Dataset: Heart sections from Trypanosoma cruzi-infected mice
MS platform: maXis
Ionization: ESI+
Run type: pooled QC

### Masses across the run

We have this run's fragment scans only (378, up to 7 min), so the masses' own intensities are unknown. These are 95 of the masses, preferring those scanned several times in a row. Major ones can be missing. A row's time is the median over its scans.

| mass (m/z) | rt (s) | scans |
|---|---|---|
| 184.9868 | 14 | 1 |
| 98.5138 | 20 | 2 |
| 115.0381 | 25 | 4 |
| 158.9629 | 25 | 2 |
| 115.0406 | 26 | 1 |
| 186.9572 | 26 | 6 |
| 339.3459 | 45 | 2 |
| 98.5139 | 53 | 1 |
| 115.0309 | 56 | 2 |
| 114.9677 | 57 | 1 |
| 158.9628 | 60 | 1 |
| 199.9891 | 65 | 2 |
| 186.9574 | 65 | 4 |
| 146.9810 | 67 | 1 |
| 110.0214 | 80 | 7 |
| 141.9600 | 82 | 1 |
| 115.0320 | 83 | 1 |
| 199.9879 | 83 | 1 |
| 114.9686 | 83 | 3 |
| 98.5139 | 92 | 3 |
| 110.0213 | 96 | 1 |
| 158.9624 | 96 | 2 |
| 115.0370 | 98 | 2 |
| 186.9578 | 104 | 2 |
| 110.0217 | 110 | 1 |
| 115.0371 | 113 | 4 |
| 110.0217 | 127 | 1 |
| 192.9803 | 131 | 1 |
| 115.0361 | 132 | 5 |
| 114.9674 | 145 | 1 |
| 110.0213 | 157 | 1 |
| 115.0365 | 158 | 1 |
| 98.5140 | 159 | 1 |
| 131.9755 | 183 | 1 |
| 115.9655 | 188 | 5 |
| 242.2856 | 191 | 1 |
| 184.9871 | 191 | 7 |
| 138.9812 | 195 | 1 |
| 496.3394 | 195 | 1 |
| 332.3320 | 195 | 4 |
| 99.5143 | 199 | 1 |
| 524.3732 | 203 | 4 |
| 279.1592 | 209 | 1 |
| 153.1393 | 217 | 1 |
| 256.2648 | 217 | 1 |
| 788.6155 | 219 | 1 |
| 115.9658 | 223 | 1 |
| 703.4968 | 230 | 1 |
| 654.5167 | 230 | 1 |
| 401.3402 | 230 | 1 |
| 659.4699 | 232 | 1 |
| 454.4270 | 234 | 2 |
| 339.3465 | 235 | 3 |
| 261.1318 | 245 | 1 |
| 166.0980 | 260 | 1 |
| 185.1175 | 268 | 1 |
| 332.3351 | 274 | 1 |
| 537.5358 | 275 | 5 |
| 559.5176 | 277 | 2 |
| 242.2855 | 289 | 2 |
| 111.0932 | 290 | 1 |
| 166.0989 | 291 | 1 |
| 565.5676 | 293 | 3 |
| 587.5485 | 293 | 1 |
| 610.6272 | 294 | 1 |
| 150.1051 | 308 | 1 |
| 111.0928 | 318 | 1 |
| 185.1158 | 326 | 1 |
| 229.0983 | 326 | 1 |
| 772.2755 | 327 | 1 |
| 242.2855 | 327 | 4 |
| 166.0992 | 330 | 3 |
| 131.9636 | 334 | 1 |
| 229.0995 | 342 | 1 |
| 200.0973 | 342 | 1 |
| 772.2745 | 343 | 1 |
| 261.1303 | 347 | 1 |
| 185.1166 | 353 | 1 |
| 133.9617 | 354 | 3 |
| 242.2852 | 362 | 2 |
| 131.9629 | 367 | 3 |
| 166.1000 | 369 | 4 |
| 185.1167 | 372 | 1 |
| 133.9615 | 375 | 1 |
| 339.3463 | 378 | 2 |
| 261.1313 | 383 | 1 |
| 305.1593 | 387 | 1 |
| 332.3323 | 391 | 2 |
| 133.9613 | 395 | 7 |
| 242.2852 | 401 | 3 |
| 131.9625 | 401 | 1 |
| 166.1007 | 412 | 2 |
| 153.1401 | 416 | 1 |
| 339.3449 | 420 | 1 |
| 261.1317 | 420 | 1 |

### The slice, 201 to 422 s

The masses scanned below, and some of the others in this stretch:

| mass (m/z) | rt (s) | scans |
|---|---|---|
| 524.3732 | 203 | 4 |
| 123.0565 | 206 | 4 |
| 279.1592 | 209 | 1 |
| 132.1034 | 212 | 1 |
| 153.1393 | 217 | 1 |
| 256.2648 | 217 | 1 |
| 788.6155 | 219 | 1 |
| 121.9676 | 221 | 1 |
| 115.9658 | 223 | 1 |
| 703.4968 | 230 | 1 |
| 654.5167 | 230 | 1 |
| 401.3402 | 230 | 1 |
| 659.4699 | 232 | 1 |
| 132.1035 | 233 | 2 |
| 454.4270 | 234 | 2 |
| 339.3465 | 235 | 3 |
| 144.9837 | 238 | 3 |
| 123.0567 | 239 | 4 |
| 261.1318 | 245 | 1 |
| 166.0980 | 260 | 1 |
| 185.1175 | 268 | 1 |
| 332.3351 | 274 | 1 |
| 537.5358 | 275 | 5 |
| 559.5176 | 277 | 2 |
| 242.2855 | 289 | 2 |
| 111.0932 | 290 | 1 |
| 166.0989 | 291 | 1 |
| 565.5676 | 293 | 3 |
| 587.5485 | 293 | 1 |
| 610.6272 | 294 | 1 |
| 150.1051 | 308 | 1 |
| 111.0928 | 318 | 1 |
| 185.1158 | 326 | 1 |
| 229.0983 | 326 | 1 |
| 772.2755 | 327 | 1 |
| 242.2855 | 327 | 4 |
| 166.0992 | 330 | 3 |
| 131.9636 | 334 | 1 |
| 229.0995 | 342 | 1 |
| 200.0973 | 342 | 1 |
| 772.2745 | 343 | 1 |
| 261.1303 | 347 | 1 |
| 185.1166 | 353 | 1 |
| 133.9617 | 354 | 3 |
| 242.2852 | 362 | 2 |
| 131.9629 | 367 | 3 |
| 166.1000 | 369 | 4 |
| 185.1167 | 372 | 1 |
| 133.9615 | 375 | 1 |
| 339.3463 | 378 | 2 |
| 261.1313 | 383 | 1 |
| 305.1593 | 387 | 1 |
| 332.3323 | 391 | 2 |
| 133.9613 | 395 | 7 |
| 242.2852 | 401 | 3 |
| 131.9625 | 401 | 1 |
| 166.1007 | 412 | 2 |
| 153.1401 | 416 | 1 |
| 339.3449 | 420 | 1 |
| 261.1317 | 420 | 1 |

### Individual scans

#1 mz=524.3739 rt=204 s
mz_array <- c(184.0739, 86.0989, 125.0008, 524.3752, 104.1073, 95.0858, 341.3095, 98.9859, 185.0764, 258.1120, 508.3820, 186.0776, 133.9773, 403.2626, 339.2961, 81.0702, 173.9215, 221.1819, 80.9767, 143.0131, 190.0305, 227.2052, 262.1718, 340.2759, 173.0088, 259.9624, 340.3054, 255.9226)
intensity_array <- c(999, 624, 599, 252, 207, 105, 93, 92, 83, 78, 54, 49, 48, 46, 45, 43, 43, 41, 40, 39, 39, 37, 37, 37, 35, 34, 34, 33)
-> [M+H]+ of LPC 18:0, C26H54NO7P (rule-based lipid annotation).
Assigned peaks: 81.0702 = C6H9+; 95.0858 = C7H11+; 98.9859 = H4O4P+; 104.1073 = C5H14NO+; 125.0008 = C2H6O4P+; 184.0739 = C5H15NO4P+; 524.3752 = C26H55NO7P+ (precursor)

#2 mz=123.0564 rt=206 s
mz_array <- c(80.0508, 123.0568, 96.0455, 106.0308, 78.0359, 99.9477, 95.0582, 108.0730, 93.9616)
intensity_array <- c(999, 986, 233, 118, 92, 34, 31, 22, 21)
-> [M+H]+ of C6H6N2O, probably Nicotinamide, NC(=O)c1cccnc1. This scan alone may not settle the call.
Assigned peaks: 80.0508 = C5H6N+ loss of HNCO; 96.0455 = C5H6NO+ loss of HCN; 123.0568 = C6H7N2O+ (precursor)
Ranked candidates for C6H6N2O [M+H]+: Nicotinamide, NC(=O)c1cccnc1, p=0.84; none of these, p=0.16

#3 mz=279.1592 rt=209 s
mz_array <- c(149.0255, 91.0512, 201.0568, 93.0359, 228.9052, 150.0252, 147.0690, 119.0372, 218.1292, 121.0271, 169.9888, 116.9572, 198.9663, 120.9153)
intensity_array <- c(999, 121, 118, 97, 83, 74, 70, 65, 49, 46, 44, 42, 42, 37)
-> Composition C16H23O4+; not identified further. Some main peaks are unassigned, so the spectrum may be mixed.

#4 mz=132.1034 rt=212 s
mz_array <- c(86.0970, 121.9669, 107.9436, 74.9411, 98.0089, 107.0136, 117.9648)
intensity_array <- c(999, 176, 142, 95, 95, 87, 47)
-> Tentatively Leucine, CC(C)CC(N)C(=O)O or a related isomer (C6H13NO2, [M+H]+). Class: Carboxylic acids and derivatives. This scan alone may not settle the call.
Assigned peaks: 86.0970 = C5H12N+ loss of CH2O2

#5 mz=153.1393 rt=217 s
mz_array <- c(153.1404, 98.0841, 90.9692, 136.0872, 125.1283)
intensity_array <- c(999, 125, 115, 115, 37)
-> Best ion formula, uncertain: C9H17N2+.

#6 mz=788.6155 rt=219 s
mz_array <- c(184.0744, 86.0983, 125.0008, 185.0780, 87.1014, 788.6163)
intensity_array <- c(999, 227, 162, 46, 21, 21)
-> [M+H]+ of PC 36:1, C44H86NO8P (rule-based lipid annotation).
Assigned peaks: 125.0008 = C2H6O4P+; 788.6163 = C44H87NO8P+ (precursor)

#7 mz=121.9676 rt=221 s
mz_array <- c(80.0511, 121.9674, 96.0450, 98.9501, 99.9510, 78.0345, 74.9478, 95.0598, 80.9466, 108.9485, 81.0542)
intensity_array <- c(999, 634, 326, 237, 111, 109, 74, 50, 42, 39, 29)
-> Reads as inorganic or metal-containing ion. This scan alone may not settle the call.

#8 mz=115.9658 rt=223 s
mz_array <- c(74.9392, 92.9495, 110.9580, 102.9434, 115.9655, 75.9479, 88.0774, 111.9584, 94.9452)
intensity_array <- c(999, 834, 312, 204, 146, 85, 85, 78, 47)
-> Reads as inorganic or metal-containing ion.

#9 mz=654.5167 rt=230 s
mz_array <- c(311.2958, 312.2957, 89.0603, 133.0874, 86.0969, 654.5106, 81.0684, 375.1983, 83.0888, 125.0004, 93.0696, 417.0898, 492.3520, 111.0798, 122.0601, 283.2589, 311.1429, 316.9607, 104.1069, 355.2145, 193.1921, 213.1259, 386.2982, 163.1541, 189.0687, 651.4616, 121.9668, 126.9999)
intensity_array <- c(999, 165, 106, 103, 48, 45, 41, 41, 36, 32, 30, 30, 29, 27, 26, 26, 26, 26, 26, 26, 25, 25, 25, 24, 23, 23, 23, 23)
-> Tentatively CCCCCCCCCCCCCCCCCC(=O)OCCOCCOCCOCCOCCOCCOCCOCCO or a related isomer (C34H68O10, [M+NH4]+). Class: Fatty Acyls.
Assigned peaks: 81.0684 = C6H9+; 311.2958 = C20H39O2+; 654.5106 = C34H72NO10+ (precursor)

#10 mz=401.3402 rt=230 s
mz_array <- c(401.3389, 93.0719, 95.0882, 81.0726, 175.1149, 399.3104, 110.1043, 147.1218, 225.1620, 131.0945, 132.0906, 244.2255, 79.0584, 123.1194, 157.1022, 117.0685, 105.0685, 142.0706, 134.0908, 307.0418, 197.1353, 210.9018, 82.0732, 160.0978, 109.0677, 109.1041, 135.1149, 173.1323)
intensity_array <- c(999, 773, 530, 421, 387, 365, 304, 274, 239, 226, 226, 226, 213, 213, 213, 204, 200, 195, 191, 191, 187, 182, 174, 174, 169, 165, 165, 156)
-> Best ion formula, uncertain: C27H45O2+. Some main peaks are unassigned, so the spectrum may be mixed.

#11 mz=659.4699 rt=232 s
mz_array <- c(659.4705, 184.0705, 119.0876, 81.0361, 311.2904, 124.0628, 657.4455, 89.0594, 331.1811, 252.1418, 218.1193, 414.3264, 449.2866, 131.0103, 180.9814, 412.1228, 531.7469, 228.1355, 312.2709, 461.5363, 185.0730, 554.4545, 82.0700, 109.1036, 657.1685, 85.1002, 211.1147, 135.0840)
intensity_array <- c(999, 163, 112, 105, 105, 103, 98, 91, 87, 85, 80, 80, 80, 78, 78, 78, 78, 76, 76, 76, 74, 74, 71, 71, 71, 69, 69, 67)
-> Appears at about the same time as scan 9, and the two masses fit one molecule, C34H68O10, as [M+NH4]+ there and [M+Na]+ here. Going by this scan only: No annotation.

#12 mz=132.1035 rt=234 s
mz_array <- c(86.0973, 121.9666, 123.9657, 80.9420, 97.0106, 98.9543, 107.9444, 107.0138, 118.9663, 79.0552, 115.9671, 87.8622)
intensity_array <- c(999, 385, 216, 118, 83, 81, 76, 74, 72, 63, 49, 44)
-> Best ion formula, uncertain: C6H14NO2+. This scan alone may not settle the call.
Assigned peaks: 79.0552 = C6H7+ loss of 2 H2O + NH3; 86.0973 = C5H12N+ loss of CH2O2
Ranked candidates for C6H13NO2 [M+H]+: Leucine, CC(C)CC(N)C(=O)O, p=0.26; none of these, p=0.74

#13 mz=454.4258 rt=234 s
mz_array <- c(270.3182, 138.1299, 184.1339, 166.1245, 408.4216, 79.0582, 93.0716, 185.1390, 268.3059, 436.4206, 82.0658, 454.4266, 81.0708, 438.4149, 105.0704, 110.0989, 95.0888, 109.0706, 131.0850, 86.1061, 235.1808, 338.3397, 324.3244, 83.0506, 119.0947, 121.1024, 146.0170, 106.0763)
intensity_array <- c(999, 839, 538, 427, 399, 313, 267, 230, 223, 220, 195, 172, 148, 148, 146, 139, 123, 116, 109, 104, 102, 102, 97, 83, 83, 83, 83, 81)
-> Best ion formula, uncertain: C28H56NO3+.
Assigned peaks: 81.0708 = C6H9+; 82.0658 = C5H8N+; 83.0506 = C5H7O+; 93.0716 = C7H9+; 105.0704 = C8H9+; 121.1024 = C9H13+; 131.0850 = C10H11+; 166.1245 = C10H16NO+; 184.1339 = C10H18NO2+; 270.3182 = C18H40N+; 324.3244 = C21H42NO+; 338.3397 = C22H44NO+; 408.4216 = C27H54NO+ loss of CH2O2; 454.4266 = C28H56NO3+ (precursor)

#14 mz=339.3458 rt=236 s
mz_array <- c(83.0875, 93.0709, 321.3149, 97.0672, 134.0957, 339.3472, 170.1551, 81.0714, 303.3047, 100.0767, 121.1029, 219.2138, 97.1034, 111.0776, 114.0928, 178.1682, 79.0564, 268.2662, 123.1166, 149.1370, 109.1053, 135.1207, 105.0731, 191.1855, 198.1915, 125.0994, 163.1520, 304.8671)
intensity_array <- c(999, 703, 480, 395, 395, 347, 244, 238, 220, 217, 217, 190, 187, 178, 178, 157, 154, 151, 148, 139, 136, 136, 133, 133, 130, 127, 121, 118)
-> Unknown.

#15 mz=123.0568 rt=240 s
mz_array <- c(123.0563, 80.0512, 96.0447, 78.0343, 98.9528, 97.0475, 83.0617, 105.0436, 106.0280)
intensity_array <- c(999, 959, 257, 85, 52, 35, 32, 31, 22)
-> Losses from the precursor: HNCO to 80.0512.

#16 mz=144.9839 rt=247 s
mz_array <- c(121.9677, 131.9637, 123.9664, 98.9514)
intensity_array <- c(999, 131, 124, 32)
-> Best ion formula, uncertain: C5H2N2NaS+. This scan alone may not settle the call. Some main peaks are unassigned, so the spectrum may be mixed.

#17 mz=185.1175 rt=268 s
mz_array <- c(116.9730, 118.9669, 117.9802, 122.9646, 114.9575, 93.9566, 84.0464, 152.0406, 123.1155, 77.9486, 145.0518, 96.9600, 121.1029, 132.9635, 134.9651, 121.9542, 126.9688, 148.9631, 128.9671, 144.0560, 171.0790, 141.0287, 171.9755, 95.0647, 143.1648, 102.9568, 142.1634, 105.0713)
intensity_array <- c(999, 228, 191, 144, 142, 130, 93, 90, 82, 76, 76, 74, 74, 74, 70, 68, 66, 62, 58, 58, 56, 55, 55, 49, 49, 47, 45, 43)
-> Best ion formula, uncertain: C10H17O3+. The call may need more than this one scan. Some main peaks are unassigned, so the spectrum may be mixed.

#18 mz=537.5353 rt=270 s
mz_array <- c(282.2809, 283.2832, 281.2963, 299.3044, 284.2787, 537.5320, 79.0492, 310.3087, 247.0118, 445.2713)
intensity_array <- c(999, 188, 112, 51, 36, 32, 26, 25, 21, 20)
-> Tentatively N-[2-(hexadecanoylamino)ethyl]hexadecanamide, CCCCCCCCCCCCCCCC(=O)NCCNC(=O)CCCCCCCCCCCCCCC or a related isomer (C34H68N2O2, [M+H]+). Class: Fatty Acyls.
Assigned peaks: 281.2963 = C18H37N2+; 282.2809 = C18H36NO+; 299.3044 = C18H39N2O+; 537.5320 = C34H69N2O2+ (precursor)

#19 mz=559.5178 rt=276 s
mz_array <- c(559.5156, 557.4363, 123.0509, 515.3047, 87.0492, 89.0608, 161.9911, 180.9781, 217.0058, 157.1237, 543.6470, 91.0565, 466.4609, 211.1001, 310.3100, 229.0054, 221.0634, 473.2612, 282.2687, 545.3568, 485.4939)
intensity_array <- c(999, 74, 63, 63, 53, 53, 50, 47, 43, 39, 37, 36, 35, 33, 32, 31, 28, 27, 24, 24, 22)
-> Elutes with scan 18, and together they fit one molecule, C34H68N2O2, as [M+H]+ there and [M+Na]+ here. That would make the ion C34H68N2NaO2+.

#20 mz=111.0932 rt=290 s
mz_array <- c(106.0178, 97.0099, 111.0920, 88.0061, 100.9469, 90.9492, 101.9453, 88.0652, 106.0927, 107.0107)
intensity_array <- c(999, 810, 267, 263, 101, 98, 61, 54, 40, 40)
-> Best ion formula, uncertain: C6H11N2+. Some main peaks are unassigned, so the spectrum may be mixed.

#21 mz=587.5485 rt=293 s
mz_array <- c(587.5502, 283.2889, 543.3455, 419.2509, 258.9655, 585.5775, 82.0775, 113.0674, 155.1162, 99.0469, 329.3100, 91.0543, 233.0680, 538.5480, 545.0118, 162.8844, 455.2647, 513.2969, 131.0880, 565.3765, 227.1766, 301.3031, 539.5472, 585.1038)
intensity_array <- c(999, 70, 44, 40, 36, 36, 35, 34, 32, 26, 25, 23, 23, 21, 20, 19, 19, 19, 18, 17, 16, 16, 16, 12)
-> Composition C36H72N2NaO2+; not identified further. This ion alone may not settle the call.

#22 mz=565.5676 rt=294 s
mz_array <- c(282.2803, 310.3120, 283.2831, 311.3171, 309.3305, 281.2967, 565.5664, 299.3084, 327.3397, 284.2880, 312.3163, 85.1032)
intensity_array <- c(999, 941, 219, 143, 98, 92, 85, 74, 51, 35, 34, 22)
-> Likely N-[2-(hexadecanoylamino)ethyl]octadecanamide, CCCCCCCCCCCCCCCCCC(=O)NCCNC(=O)CCCCCCCCCCCCCCC or a close isomer (C36H72N2O2, [M+H]+).
Assigned peaks: 281.2967 = C18H37N2+; 282.2803 = C18H36NO+; 299.3084 = C18H39N2O+; 310.3120 = C20H40NO+; 327.3397 = C20H43N2O+; 565.5664 = C36H73N2O2+ (precursor)

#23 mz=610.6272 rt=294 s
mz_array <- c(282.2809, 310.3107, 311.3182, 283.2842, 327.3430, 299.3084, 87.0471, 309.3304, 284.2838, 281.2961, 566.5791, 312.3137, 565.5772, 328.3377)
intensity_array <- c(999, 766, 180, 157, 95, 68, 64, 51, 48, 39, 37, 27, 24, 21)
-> Best ion formula, uncertain: C38H80N3O2+. This ion alone may not settle the call.
Assigned peaks: 282.2809 = C18H36NO+; 299.3084 = C18H39N2O+; 310.3107 = C20H40NO+

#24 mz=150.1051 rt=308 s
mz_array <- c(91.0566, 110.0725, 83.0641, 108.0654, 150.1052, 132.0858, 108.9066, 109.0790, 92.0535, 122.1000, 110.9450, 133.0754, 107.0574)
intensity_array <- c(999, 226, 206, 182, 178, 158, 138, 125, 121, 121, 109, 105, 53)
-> Ranked ion formulas (unconfirmed): C5H16N3S+ 0.28.

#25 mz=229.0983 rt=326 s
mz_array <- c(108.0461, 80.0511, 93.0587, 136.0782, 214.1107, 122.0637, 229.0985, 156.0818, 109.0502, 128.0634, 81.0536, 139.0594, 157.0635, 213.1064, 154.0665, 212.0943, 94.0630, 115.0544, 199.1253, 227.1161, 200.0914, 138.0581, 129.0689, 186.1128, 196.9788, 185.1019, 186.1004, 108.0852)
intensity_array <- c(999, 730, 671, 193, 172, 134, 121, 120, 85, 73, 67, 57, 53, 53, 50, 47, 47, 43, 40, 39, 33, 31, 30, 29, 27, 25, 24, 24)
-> Ion C13H13N2O2+, likely [M+H]+ of C13H12N2O2; structure open. Class: Benzene and substituted derivatives.
Assigned peaks: 80.0511 = C5H6N+; 108.0461 = C6H6NO+; 115.0544 = C9H7+; 154.0665 = C11H8N+ loss of C2H5NO2; 156.0818 = C11H10N+ loss of C2H3NO2; 157.0635 = C11H9O+ loss of C2H4N2O; 229.0985 = C13H13N2O2+ (precursor)
Ranked candidates for C13H12N2O2 [M+H]+: N-[4-(4-aminophenoxy)phenyl]formamide, Nc1ccc(Oc2ccc(NC=O)cc2)cc1 (in silico), p=0.14; none of these, p=0.86

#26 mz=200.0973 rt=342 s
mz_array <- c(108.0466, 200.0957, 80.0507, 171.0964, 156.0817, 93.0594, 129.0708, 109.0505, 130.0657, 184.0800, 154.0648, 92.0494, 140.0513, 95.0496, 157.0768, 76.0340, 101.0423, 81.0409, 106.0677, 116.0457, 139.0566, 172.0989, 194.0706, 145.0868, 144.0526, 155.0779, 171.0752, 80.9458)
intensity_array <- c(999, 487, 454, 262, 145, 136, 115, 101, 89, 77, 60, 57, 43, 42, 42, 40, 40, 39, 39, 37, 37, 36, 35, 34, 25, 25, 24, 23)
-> Unknown.

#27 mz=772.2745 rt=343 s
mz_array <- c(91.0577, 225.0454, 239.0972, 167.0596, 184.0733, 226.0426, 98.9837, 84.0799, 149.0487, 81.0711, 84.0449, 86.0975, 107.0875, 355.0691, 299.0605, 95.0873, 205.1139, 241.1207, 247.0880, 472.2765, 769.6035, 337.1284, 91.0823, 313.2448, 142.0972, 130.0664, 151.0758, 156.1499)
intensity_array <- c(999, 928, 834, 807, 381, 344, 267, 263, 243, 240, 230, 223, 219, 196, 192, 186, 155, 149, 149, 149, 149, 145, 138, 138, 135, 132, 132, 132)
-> Unassigned.

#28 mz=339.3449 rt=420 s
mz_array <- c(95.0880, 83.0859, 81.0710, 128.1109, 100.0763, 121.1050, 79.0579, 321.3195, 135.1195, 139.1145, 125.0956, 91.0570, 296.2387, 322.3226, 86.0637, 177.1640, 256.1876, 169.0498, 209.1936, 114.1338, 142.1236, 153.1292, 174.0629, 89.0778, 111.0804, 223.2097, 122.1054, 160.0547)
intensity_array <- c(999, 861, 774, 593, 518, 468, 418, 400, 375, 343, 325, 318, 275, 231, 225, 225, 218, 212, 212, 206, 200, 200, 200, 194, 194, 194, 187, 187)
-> No confident match or formula.

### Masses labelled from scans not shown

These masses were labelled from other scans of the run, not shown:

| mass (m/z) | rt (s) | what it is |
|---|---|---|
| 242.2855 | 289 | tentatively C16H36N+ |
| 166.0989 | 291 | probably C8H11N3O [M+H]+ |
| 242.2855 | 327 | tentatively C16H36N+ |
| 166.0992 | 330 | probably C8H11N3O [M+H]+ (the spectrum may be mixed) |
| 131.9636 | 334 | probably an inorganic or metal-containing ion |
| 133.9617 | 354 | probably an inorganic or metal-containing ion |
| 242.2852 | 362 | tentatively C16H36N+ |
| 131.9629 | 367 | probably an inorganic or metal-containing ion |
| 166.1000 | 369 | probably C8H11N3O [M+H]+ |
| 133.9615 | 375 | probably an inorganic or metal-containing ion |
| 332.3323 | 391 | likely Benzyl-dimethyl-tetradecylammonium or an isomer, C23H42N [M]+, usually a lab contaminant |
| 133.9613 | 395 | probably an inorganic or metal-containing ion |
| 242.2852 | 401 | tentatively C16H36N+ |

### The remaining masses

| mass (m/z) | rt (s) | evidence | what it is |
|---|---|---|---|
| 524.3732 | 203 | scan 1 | LPC 18:0, C26H54NO7P [M+H]+ |
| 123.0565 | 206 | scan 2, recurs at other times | likely Nicotinamide, C6H6N2O [M+H]+ (perhaps background, or a peak's tail) |
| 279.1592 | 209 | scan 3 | probably C16H23O4+ (the spectrum may be mixed) |
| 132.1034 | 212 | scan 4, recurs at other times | tentatively Leucine or an isomer, C6H13NO2 [M+H]+ (perhaps background, or a peak's tail) |
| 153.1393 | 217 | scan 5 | tentatively C9H17N2+ |
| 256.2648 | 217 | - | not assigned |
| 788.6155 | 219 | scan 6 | PC 36:1, C44H86NO8P [M+H]+ |
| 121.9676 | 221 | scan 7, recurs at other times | probably an inorganic or metal-containing ion (perhaps background, or a peak's tail) |
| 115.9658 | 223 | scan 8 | probably an inorganic or metal-containing ion |
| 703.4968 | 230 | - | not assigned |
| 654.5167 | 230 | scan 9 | tentatively CCCCCCCCCCCCCCCCCC(=O)OCCOCCOCCOCCOCCOCCOCCOCCO or an isomer, C34H68O10 [M+NH4]+, usually a lab contaminant |
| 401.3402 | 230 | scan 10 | tentatively C27H45O2+ (the spectrum may be mixed) |
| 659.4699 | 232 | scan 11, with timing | probably [M+Na]+ of the molecule that gives 654.5167 (C34H68O10), usually a lab contaminant |
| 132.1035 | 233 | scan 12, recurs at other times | tentatively C6H14NO2+ (perhaps background, or a peak's tail) |
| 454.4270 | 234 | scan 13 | tentatively C28H56NO3+ |
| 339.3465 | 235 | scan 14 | not assigned |
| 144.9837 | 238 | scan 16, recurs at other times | tentatively C5H2N2NaS+ (the spectrum may be mixed) (perhaps background, or a peak's tail) |
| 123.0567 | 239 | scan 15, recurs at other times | not assigned (perhaps background, or a peak's tail) |
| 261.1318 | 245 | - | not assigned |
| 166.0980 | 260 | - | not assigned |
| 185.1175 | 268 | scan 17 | tentatively C10H17O3+ (the spectrum may be mixed) |
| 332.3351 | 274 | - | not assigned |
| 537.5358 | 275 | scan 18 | tentatively N-[2-(hexadecanoylamino)ethyl]hexadecanamide or an isomer, C34H68N2O2 [M+H]+, usually a lab contaminant |
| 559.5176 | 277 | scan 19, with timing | probably [M+Na]+ of the molecule that gives 537.5358 (tentatively N-[2-(hexadecanoylamino)ethyl]hexadecanamide or an isomer), usually a lab contaminant |
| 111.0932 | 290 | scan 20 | tentatively C6H11N2+ (the spectrum may be mixed) |
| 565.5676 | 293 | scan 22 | likely N-[2-(hexadecanoylamino)ethyl]octadecanamide or an isomer, C36H72N2O2 [M+H]+, usually a lab contaminant |
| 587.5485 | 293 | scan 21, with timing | probably [M+Na]+ of the molecule that gives 565.5676 (likely N-[2-(hexadecanoylamino)ethyl]octadecanamide or an isomer), usually a lab contaminant |
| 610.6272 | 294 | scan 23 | tentatively C38H80N3O2+ |
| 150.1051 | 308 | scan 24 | not assigned |
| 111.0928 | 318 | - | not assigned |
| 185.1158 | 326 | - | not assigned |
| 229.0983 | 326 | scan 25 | probably C13H12N2O2 [M+H]+ |
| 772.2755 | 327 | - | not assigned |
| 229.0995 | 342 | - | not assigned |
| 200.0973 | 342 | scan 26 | not assigned |
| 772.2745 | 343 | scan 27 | not assigned |
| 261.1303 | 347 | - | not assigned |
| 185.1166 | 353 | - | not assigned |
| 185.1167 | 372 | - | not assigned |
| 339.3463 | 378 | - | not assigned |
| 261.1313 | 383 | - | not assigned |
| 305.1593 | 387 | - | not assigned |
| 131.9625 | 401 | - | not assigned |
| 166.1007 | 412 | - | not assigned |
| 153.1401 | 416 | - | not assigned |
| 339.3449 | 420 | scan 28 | not assigned |
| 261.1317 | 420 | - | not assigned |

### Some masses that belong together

- At 230 s, 2 masses probably come from one molecule, tentatively CCCCCCCCCCCCCCCCCC(=O)OCCOCCOCCOCCOCCOCCOCCOCCO or an isomer (C34H68O10), usually a lab contaminant: 654.5167 [M+NH4]+ and 659.4699 [M+Na]+.
- At 275 s, 2 masses probably come from one molecule, tentatively N-[2-(hexadecanoylamino)ethyl]hexadecanamide or an isomer (C34H68N2O2), usually a lab contaminant: 537.5358 [M+H]+ and 559.5176 [M+Na]+.
- At 293 s, 2 masses probably come from one molecule, likely N-[2-(hexadecanoylamino)ethyl]octadecanamide or an isomer (C36H72N2O2), usually a lab contaminant: 565.5676 [M+H]+ and 587.5485 [M+Na]+.